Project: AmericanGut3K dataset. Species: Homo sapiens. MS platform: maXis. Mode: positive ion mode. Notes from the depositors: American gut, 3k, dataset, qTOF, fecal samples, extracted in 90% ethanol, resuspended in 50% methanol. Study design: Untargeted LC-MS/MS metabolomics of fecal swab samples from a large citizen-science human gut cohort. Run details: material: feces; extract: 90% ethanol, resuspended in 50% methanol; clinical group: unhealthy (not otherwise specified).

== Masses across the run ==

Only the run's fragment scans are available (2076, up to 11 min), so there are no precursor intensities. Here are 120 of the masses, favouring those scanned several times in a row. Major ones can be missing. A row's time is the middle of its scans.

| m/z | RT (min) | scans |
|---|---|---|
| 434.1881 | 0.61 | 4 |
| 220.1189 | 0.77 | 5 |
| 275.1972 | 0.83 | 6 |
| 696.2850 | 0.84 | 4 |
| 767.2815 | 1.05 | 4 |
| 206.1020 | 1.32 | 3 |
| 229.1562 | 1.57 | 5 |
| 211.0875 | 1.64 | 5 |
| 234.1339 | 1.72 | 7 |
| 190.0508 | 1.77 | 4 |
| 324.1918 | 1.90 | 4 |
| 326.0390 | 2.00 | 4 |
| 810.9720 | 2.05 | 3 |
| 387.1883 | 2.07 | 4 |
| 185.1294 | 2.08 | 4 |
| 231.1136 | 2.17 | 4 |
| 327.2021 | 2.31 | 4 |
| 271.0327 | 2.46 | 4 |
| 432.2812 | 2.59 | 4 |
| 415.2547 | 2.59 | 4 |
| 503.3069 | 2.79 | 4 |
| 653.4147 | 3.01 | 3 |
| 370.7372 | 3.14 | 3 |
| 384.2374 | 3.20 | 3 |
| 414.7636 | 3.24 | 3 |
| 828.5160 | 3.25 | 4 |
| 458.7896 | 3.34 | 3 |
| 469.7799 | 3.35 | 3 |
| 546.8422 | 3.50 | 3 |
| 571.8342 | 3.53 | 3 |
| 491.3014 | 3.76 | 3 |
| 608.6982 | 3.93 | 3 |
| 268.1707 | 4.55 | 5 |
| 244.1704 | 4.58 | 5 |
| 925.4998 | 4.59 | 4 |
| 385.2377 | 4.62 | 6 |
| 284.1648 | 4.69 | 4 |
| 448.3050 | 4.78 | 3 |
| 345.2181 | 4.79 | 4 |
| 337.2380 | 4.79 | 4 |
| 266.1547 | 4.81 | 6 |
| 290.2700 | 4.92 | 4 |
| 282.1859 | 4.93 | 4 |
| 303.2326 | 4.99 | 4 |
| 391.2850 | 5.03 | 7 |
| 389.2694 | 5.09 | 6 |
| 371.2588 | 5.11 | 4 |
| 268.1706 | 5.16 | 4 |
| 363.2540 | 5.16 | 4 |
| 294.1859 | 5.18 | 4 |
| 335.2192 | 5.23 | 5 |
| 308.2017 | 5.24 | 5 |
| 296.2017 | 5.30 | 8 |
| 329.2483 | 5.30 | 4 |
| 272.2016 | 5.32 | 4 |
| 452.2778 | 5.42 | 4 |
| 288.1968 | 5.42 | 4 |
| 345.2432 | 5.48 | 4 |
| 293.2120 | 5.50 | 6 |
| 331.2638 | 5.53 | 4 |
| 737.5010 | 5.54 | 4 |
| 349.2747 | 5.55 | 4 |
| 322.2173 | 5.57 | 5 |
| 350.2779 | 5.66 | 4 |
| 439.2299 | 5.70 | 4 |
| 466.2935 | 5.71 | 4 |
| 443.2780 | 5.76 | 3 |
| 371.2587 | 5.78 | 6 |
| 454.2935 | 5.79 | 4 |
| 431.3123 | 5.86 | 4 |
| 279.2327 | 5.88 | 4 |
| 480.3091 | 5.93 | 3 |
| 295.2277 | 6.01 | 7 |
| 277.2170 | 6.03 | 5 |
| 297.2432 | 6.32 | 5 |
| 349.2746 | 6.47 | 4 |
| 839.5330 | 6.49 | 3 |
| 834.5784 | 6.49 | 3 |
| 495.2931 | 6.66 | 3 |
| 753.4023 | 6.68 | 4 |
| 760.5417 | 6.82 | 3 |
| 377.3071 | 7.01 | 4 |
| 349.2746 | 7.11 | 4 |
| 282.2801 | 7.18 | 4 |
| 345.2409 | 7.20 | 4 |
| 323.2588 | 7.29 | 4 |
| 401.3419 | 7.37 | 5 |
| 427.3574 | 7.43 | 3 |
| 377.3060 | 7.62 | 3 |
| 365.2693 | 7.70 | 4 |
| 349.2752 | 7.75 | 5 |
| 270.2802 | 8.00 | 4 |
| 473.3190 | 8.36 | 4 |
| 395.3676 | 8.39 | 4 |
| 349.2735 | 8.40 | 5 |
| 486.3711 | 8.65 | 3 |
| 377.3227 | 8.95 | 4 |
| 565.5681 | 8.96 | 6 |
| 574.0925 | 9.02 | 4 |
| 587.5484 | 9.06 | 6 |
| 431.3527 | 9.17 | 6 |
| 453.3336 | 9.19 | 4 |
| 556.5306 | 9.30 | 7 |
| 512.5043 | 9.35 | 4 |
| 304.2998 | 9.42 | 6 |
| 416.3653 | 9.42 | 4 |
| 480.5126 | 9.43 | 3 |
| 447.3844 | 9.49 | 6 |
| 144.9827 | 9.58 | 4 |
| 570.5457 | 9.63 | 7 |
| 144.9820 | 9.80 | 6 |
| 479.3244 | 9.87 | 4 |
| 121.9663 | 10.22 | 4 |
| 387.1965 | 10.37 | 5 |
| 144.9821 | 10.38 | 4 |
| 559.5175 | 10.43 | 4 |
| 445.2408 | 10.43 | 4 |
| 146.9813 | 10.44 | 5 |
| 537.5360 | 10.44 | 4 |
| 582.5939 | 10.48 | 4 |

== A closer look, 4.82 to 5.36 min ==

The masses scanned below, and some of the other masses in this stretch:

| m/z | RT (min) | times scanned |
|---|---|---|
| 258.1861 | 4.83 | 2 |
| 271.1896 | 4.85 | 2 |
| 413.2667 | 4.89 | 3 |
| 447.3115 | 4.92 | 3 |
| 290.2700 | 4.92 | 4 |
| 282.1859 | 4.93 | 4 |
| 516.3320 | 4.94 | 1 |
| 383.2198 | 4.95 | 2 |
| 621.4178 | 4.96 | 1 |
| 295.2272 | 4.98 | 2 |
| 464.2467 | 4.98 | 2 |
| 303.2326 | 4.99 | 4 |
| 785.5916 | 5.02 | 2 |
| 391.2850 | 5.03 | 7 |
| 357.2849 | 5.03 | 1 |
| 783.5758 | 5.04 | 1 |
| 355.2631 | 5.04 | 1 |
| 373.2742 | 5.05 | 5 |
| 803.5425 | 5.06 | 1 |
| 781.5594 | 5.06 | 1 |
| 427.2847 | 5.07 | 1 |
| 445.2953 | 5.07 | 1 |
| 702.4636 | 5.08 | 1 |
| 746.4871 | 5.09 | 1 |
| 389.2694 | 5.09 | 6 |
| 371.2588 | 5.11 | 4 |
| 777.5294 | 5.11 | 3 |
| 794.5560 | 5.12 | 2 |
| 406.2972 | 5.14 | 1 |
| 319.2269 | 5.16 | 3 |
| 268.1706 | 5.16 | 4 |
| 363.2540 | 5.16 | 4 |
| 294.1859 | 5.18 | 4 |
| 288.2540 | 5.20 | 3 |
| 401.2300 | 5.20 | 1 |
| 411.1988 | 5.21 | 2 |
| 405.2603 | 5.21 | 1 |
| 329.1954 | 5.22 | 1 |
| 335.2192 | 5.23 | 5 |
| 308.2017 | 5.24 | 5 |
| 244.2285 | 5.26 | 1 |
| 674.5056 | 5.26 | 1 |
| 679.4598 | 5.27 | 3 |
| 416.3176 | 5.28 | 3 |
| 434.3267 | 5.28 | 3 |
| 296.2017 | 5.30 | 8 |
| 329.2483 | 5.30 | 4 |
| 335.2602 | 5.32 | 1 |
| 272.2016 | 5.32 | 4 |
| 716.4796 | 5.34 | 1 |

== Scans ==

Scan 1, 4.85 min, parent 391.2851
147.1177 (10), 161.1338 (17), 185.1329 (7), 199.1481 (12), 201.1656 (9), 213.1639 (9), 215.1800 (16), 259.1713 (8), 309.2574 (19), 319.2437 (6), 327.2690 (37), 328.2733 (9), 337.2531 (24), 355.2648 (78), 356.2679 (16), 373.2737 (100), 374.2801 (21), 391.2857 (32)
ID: [M+H]+ of C24H38O4; best candidate, uncertain: 12-Ketolithocholic acid, CC(CCC(=O)O)C1CCC2C3CCC4CC(O)CCC4(C)C3CC(=O)C12C. Estimated probability 0.58.
Possible structures for C24H38O4 [M+H]+ (probability):
- 0.58 12-Ketolithocholic acid, CC(CCC(=O)O)C1CCC2C3CCC4CC(O)CCC4(C)C3CC(=O)C12C
- 0.07 CC(CCC(=O)O)C1CCC2C3CCC4CCCCC4(C)C3C(=O)C(O)C12C
- 0.04 3beta-Hydroxy-11-oxo-5beta-cholan-24-oic Acid, CC(CCC(=O)O)C1CCC2C3CCC4CC(O)CCC4(C)C3C(=O)CC12C
- 0.04 3a,7k-chenodeoxy-cholic-acid, CC(CCC(=O)O)C1CCC2C3C(=O)CC4CC(O)CCC4(C)C3CCC12C
- 0.04 7beta-Hydroxy-12-oxo-5beta-cholan-24-oic Acid, CC(CCC(=O)O)C1CCC2C3C(O)CC4CCCCC4(C)C3CC(=O)C12C
- 0.23 other
Fragment ions:
- m/z 391.2857 precursor
- m/z 373.2737 C24H37O3+
- m/z 355.2648 C24H35O2+
- m/z 337.2531 C24H33O+
- m/z 327.2690 C23H35O+
- m/z 319.2437 C24H31+
- m/z 309.2574 C23H33+
- m/z 259.1713 C17H23O2+
- m/z 215.1800 C16H23+
- m/z 213.1639 C16H21+
- m/z 201.1656 C15H21+
- m/z 199.1481 C15H19+
- m/z 185.1329 C14H17+
- m/z 161.1338 C12H17+
- m/z 147.1177 C11H15+

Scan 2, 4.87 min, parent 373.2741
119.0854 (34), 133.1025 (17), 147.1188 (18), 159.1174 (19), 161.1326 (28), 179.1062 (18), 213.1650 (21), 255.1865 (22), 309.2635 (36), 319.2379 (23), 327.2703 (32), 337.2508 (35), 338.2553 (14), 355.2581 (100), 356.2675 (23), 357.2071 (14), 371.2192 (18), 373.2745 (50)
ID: Appears at about the same time as scan 1, and the two masses fit one molecule, C24H38O4, as [M+H]+ there and [M+H-H2O]+ here. The ion is then C24H37O3+.

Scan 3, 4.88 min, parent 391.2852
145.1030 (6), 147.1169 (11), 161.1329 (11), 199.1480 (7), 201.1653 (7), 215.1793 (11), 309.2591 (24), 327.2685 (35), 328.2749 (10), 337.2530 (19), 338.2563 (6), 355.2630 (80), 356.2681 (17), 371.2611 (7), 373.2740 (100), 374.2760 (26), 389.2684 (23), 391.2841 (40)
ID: [M+H]+ of C24H38O4; best candidate, uncertain: 12-Ketolithocholic acid, CC(CCC(=O)O)C1CCC2C3CCC4CC(O)CCC4(C)C3CC(=O)C12C. Estimated probability 0.59.
Possible structures for C24H38O4 [M+H]+ (probability):
- 0.59 12-Ketolithocholic acid, CC(CCC(=O)O)C1CCC2C3CCC4CC(O)CCC4(C)C3CC(=O)C12C
- 0.07 CC(CCC(=O)O)C1CCC2C3CCC4CCCCC4(C)C3C(=O)C(O)C12C
- 0.04 3beta-Hydroxy-11-oxo-5beta-cholan-24-oic Acid, CC(CCC(=O)O)C1CCC2C3CCC4CC(O)CCC4(C)C3C(=O)CC12C
- 0.04 3a,7k-chenodeoxy-cholic-acid, CC(CCC(=O)O)C1CCC2C3C(=O)CC4CC(O)CCC4(C)C3CCC12C
- 0.04 7beta-Hydroxy-12-oxo-5beta-cholan-24-oic Acid, CC(CCC(=O)O)C1CCC2C3C(O)CC4CCCCC4(C)C3CC(=O)C12C
- 0.22 other
Fragment ions:
- m/z 391.2841 precursor
- m/z 373.2740 C24H37O3+
- m/z 355.2630 C24H35O2+
- m/z 337.2530 C24H33O+
- m/z 327.2685 C23H35O+
- m/z 309.2591 C23H33+
- m/z 215.1793 C16H23+
- m/z 201.1653 C15H21+
- m/z 199.1480 C15H19+
- m/z 161.1329 C12H17+
- m/z 147.1169 C11H15+

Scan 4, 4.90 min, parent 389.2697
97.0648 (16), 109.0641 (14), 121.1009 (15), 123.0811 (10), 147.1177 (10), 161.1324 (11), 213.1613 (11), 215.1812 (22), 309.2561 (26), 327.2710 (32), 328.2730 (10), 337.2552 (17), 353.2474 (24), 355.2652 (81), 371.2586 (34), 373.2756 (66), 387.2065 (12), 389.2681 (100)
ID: Best ion formula, uncertain: C24H37O4+.

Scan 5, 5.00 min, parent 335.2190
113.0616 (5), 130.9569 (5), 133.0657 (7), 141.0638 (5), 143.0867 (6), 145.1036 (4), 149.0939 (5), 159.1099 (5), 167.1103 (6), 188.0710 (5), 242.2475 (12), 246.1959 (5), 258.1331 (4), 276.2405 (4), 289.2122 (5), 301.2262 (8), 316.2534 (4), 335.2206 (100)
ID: Best ion formula, uncertain: C18H32NaO4+. This scan alone may not settle the call.

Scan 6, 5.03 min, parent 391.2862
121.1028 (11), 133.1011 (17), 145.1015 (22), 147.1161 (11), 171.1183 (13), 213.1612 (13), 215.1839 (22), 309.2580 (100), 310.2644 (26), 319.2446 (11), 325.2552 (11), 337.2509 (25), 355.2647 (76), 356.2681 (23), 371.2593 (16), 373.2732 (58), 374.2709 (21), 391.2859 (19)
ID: [M+H]+ of C24H38O4; best candidate, uncertain: 12-Ketolithocholic acid, CC(CCC(=O)O)C1CCC2C3CCC4CC(O)CCC4(C)C3CC(=O)C12C. Estimated probability 0.57.
Possible structures for C24H38O4 [M+H]+ (probability):
- 0.57 12-Ketolithocholic acid, CC(CCC(=O)O)C1CCC2C3CCC4CC(O)CCC4(C)C3CC(=O)C12C
- 0.07 CC(CCC(=O)O)C1CCC2C3CCC4CCCCC4(C)C3C(=O)C(O)C12C
- 0.04 3beta-Hydroxy-11-oxo-5beta-cholan-24-oic Acid, CC(CCC(=O)O)C1CCC2C3CCC4CC(O)CCC4(C)C3C(=O)CC12C
- 0.04 3a,7k-chenodeoxy-cholic-acid, CC(CCC(=O)O)C1CCC2C3C(=O)CC4CC(O)CCC4(C)C3CCC12C
- 0.04 7beta-Hydroxy-12-oxo-5beta-cholan-24-oic Acid, CC(CCC(=O)O)C1CCC2C3C(O)CC4CCCCC4(C)C3CC(=O)C12C
- 0.24 other
Fragment ions:
- m/z 391.2859 precursor
- m/z 373.2732 C24H37O3+
- m/z 355.2647 C24H35O2+
- m/z 325.2552 C23H33O+
- m/z 319.2446 C24H31+
- m/z 309.2580 C23H33+
- m/z 171.1183 C13H15+
- m/z 145.1015 C11H13+

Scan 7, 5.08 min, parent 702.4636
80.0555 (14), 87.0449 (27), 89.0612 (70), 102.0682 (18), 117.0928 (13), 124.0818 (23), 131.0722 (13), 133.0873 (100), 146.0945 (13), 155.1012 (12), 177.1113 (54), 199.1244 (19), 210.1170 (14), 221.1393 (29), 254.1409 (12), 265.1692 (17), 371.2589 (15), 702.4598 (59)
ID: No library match. Formula: undetermined. By mass alone: 89.0612 C4H9O2+, 87.0449 C4H7O2+. Often a marker: 89.0612 (polyethylene glycol unit); isomers are possible.

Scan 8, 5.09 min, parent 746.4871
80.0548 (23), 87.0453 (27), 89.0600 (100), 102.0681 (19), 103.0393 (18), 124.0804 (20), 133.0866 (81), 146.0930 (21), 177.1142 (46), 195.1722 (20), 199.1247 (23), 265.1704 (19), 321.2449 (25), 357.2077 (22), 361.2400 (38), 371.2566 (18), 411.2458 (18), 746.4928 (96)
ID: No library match. Formula: undetermined. By mass alone: 103.0393 C4H7O3+, 89.0600 C4H9O2+, 87.0453 C4H7O2+. Often a marker: 89.0600 (polyethylene glycol unit); isomers are possible.

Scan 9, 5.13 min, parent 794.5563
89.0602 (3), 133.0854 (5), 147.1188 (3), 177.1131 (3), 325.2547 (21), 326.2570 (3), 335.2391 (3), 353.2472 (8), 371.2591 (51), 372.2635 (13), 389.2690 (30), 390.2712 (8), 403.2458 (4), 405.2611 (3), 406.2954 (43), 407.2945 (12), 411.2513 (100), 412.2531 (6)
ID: The ion is C48H76NO8+. This ion alone may not settle the call. Estimated probability 0.93.
Fragment ions:
- m/z 407.2945 C28H39O2+
- m/z 406.2954 C24H40NO4+
- m/z 389.2690 C24H37O4+
- m/z 371.2591 C24H35O3+
- m/z 353.2472 C24H33O2+
- m/z 325.2547 C23H33O+

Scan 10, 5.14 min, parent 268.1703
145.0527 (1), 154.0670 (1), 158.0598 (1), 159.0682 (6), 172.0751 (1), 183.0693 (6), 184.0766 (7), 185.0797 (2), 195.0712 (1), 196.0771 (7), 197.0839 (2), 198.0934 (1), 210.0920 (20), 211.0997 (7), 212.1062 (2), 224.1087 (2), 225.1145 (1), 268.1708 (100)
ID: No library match. Tentative formulas, best first: C18H22NO+, score 0.89. The first would be C18H21NO as [M+H]+. If C18H22NO+: assigned ions: 224.1087 C15H14NO+, 210.0920 C14H12NO+, 198.0934 C13H12NO+, 196.0771 C13H10NO+, 184.0766 C12H10NO+, 158.0598 C10H8NO+.

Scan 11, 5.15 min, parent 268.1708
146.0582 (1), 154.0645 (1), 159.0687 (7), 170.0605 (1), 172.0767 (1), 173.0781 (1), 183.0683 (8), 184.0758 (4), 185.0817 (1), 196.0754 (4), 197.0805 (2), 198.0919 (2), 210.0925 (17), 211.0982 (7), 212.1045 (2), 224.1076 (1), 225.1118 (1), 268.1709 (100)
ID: Likely formula C18H21NO ([M+H]+, ion C18H22NO+). Estimated probability 0.86. Class: Quinolines and derivatives.
Possible structures for C18H21NO [M+H]+ (probability):
- 0.11 CCCCCC=CC=Cc1cc(=O)c2ccccc2[nH]1 (in silico)
- 0.05 CCCCC=C1CC1c1[nH]c2ccccc2c(=O)c1C
- 0.84 other
Fragment ions:
- m/z 268.1709 precursor
- m/z 224.1076 C15H14NO+
- m/z 210.0925 C14H12NO+
- m/z 198.0919 C13H12NO+
- m/z 196.0754 C13H10NO+
- m/z 184.0758 C12H10NO+
- m/z 183.0683 C12H9NO+•
- m/z 172.0767 C11H10NO+
- m/z 170.0605 C11H8NO+
- m/z 159.0687 C10H9NO+•

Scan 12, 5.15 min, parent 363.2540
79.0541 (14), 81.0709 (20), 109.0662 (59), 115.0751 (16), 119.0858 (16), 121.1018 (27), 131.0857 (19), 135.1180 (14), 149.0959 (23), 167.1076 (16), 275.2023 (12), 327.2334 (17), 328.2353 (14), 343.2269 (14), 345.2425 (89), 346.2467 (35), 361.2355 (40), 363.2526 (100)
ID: Likely formula C22H34O4 ([M+H]+, ion C22H35O4+). Estimated probability 0.78.
Fragment ions:
- m/z 363.2526 precursor
- m/z 345.2425 C22H33O3+
- m/z 327.2334 C22H31O2+
- m/z 275.2023 C18H27O2+
- m/z 167.1076 C10H15O2+
- m/z 149.0959 C10H13O+
- m/z 135.1180 C10H15+
- m/z 131.0857 C10H11+
- m/z 121.1018 C9H13+
- m/z 119.0858 C9H11+
- m/z 115.0751 C6H11O2+
- m/z 109.0662 C7H9O+
- m/z 81.0709 C6H9+
- m/z 79.0541 C6H7+

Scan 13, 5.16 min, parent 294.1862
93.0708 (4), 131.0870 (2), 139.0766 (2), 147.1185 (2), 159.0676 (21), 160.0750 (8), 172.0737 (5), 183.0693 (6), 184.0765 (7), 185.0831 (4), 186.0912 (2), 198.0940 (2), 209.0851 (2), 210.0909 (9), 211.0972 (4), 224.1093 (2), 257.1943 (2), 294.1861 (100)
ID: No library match. Formula: undetermined. By mass alone: 147.1185 C11H15+, 131.0870 C10H11+, 93.0708 C7H9+.

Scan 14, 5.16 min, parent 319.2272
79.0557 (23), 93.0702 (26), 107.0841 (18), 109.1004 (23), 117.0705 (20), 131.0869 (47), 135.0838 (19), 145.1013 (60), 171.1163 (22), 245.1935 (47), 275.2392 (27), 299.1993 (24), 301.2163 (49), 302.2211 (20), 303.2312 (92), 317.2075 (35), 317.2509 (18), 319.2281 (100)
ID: The ion is C20H31O3+. This scan alone may not settle the call.

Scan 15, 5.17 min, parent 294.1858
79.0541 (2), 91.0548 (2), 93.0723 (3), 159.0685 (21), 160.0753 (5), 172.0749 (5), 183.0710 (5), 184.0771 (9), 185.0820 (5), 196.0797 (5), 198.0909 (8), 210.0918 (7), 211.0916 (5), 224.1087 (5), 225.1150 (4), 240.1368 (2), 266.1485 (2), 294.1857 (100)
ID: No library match. Formula: undetermined. By mass alone: 91.0548 C7H7+, 79.0541 C6H7+.

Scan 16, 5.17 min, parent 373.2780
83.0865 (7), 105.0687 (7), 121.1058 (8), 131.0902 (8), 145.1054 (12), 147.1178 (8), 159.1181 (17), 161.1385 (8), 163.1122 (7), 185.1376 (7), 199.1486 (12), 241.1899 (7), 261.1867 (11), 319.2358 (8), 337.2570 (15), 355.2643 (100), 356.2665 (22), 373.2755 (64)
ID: This mass peaks at the same time as that of scan 1, and together they fit one molecule, C24H38O4, as [M+H]+ there and [M+H-H2O]+ here. Without that clue: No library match. Formula: undetermined. Losses from the precursor: 2 H2O to 337.2570. By mass alone: 159.1181 C12H15+, 147.1178 C11H15+, 83.0865 C6H11+.

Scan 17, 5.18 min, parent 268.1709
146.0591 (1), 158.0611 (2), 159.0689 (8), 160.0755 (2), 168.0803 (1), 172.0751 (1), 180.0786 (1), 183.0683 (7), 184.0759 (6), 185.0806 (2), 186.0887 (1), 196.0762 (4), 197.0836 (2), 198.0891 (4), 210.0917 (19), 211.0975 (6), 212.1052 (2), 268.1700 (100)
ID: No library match. Tentative formulas, best first: C18H22NO+, score 0.62. The first would be C18H21NO as [M+H]+. If C18H22NO+: fragment formulas: 210.0917 C14H12NO+, 196.0762 C13H10NO+, 184.0759 C12H10NO+, 160.0755 C10H10NO+, 158.0611 C10H8NO+.

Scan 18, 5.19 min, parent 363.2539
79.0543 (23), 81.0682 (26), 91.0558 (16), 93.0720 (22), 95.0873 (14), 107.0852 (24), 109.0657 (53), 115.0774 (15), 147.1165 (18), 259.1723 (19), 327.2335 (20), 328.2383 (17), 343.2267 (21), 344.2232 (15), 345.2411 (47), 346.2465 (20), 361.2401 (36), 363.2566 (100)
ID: The ion is C22H35O4+. This scan alone may not settle the call.

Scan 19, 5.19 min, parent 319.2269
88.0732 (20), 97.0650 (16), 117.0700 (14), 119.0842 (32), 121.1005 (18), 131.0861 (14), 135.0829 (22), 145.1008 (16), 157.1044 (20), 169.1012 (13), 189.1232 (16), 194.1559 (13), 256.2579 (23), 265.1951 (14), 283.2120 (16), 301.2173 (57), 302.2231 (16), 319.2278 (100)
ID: The ion is C20H31O3+.

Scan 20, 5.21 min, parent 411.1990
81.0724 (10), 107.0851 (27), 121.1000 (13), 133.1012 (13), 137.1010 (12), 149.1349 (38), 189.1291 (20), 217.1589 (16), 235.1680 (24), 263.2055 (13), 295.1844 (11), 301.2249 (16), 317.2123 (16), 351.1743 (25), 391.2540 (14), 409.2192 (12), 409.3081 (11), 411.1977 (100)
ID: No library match. Formula: undetermined. Losses from the precursor: C6H8O6 to 235.1680.

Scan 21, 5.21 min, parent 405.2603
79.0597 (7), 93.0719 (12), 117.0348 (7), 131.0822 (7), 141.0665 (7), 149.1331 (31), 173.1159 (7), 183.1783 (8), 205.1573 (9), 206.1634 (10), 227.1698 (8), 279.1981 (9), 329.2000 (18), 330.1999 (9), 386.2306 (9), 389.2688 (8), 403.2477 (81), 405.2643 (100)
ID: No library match. Formula: undetermined. By mass alone: 149.1331 C11H17+, 141.0665 C6H9N2O2+.

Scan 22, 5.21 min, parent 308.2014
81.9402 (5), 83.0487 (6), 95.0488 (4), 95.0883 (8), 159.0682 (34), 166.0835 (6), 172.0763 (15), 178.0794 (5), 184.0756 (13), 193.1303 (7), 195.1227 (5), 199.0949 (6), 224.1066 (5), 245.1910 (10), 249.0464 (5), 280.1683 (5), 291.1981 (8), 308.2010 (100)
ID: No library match. Tentative formulas, best first: C21H26NO+, score 0.93. The first would be C21H25NO as [M+H]+. If C21H26NO+: assigned product ions: 224.1066 C15H14NO+, 184.0756 C12H10NO+, 172.0763 C11H10NO+, 95.0488 C6H7O+, 83.0487 C5H7O+.

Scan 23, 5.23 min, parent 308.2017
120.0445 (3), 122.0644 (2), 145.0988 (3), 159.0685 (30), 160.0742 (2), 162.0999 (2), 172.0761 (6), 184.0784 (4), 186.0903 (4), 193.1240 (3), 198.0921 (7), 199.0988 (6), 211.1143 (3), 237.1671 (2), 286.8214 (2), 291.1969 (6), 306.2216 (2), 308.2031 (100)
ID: Best ion formula, uncertain: C21H26NO+. This scan alone may not settle the call. Estimated probability 0.78.
Fragment ions:
- m/z 308.2031 precursor
- m/z 199.0988 C13H13NO+•
- m/z 198.0921 C13H12NO+
- m/z 172.0761 C11H10NO+
- m/z 159.0685 C10H9NO+•
- m/z 120.0445 C7H6NO+

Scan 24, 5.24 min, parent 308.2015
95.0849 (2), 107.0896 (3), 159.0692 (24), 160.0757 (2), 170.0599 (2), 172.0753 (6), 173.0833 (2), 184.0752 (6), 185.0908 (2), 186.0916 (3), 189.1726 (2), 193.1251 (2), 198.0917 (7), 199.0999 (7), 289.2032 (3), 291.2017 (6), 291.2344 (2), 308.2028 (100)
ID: Best ion formula, uncertain: C21H26NO+. Estimated probability 0.80.
Fragment ions:
- m/z 308.2028 precursor
- m/z 199.0999 C13H13NO+•
- m/z 198.0917 C13H12NO+
- m/z 186.0916 C12H12NO+
- m/z 170.0599 C11H8NO+
- m/z 160.0757 C10H10NO+
- m/z 159.0692 C10H9NO+•

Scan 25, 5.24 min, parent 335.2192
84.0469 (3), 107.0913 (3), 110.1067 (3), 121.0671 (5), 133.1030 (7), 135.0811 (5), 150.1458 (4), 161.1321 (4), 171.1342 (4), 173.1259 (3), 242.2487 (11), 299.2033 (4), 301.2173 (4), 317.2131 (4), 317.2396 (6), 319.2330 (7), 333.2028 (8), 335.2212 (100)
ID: Best ion formula, uncertain: C20H31O4+. This scan alone may not settle the call.

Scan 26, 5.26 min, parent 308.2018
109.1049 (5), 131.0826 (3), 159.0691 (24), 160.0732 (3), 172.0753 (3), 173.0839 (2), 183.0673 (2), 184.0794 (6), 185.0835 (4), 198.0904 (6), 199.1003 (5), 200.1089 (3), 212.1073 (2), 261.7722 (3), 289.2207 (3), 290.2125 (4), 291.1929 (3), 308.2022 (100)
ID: Best ion formula, uncertain: C21H26NO+.

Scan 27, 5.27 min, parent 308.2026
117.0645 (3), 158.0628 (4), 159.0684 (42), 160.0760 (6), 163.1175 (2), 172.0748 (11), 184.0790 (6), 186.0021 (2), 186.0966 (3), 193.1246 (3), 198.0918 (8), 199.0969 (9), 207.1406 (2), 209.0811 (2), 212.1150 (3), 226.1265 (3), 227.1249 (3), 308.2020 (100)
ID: Best ion formula, uncertain: C21H26NO+. This scan alone may not settle the call. Estimated probability 0.77.
Fragment ions:
- m/z 308.2020 precursor
- m/z 198.0918 C13H12NO+
- m/z 160.0760 C10H10NO+
- m/z 159.0684 C10H9NO+•

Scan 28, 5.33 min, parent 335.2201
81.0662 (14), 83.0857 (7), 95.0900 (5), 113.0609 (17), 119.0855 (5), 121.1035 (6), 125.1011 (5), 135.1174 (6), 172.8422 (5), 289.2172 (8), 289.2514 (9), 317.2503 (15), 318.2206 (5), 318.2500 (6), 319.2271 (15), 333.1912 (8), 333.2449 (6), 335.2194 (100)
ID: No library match. Formula: undetermined. Losses from the precursor: CH2O2 to 289.2172. By mass alone: 135.1174 C10H15+, 119.0855 C9H11+, 113.0609 C6H9O2+, 83.0857 C6H11+.

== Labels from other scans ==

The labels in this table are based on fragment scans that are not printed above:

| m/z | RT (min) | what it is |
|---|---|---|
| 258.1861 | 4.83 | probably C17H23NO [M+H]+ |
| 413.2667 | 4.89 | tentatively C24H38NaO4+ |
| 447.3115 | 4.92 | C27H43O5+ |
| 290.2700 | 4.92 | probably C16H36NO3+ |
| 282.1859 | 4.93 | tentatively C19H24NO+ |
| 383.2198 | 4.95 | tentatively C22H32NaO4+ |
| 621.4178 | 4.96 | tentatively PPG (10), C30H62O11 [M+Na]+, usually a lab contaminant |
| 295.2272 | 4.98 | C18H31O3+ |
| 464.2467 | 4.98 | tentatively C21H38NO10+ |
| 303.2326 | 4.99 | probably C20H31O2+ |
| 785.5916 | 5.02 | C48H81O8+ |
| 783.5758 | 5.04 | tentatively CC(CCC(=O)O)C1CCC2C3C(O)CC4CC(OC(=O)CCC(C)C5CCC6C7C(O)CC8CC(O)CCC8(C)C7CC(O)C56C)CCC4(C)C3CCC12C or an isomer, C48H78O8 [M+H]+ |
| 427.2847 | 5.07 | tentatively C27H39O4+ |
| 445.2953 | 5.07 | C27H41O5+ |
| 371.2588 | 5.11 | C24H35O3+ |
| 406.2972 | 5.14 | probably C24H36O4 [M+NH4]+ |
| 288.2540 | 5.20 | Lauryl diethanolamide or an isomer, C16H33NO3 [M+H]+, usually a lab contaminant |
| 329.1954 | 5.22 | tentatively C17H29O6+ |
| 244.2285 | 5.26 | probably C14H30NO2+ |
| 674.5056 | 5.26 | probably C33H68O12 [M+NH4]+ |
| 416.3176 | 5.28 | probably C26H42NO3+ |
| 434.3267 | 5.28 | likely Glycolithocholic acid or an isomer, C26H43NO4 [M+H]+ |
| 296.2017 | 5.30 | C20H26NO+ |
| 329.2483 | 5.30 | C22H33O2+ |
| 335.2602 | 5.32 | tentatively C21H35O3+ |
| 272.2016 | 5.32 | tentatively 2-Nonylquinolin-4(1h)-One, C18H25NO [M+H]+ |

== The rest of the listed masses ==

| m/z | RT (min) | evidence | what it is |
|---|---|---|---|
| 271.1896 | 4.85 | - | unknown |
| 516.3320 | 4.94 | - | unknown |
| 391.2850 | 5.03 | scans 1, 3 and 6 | tentatively 12-Ketolithocholic acid, C24H38O4 [M+H]+ |
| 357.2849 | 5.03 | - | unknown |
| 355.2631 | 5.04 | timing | probably [M+H-2H2O]+ of the molecule that gives 391.2850 (tentatively 12-Ketolithocholic acid) |
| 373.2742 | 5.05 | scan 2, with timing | probably [M+H-H2O]+ of the molecule that gives 391.2850 (tentatively 12-Ketolithocholic acid) |
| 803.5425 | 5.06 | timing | probably [2M+Na]+ of the molecule that gives 391.2850 (tentatively 12-Ketolithocholic acid) |
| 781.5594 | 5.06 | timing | probably [2M+H]+ of the molecule that gives 391.2850 (tentatively 12-Ketolithocholic acid) |
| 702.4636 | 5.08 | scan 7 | unknown |
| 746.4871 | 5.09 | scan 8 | unknown |
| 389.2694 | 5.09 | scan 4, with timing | probably [M+H]+ of the molecule that gives 406.2972 (C24H36O4) |
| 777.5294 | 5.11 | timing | probably [2M+H]+ of the molecule that gives 406.2972 (C24H36O4) |
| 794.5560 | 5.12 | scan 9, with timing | probably [2M+NH4]+ of the molecule that gives 406.2972 (C24H36O4) |
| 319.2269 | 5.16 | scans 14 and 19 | probably C20H31O3+ |
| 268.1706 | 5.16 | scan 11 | probably C18H21NO [M+H]+ |
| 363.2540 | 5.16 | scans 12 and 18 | probably C22H34O4 [M+H]+ |
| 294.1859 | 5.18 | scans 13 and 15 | unknown |
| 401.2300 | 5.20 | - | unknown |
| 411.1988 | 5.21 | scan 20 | unknown |
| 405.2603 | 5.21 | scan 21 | unknown |
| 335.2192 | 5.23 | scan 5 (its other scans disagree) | tentatively C18H32NaO4+ |
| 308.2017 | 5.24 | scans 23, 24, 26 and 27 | tentatively C21H26NO+ |
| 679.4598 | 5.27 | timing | probably [M+Na]+ of the molecule that gives 674.5056 (C33H68O12) |
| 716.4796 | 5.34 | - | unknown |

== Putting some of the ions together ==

- At 5.03 min, 5 masses probably come from one molecule, tentatively 12-Ketolithocholic acid (C24H38O4): 391.2850 [M+H]+, 373.2742 [M+H-H2O]+, 355.2631 [M+H-2H2O]+, 781.5594 [2M+H]+ and 803.5425 [2M+Na]+.
- At 5.14 min, 4 masses probably come from one molecule, C24H36O4: 406.2972 [M+NH4]+, 389.2694 [M+H]+, 777.5294 [2M+H]+ and 794.5560 [2M+NH4]+.
- At 5.26 min, 2 masses probably come from one molecule, C33H68O12: 674.5056 [M+NH4]+ and 679.4598 [M+Na]+.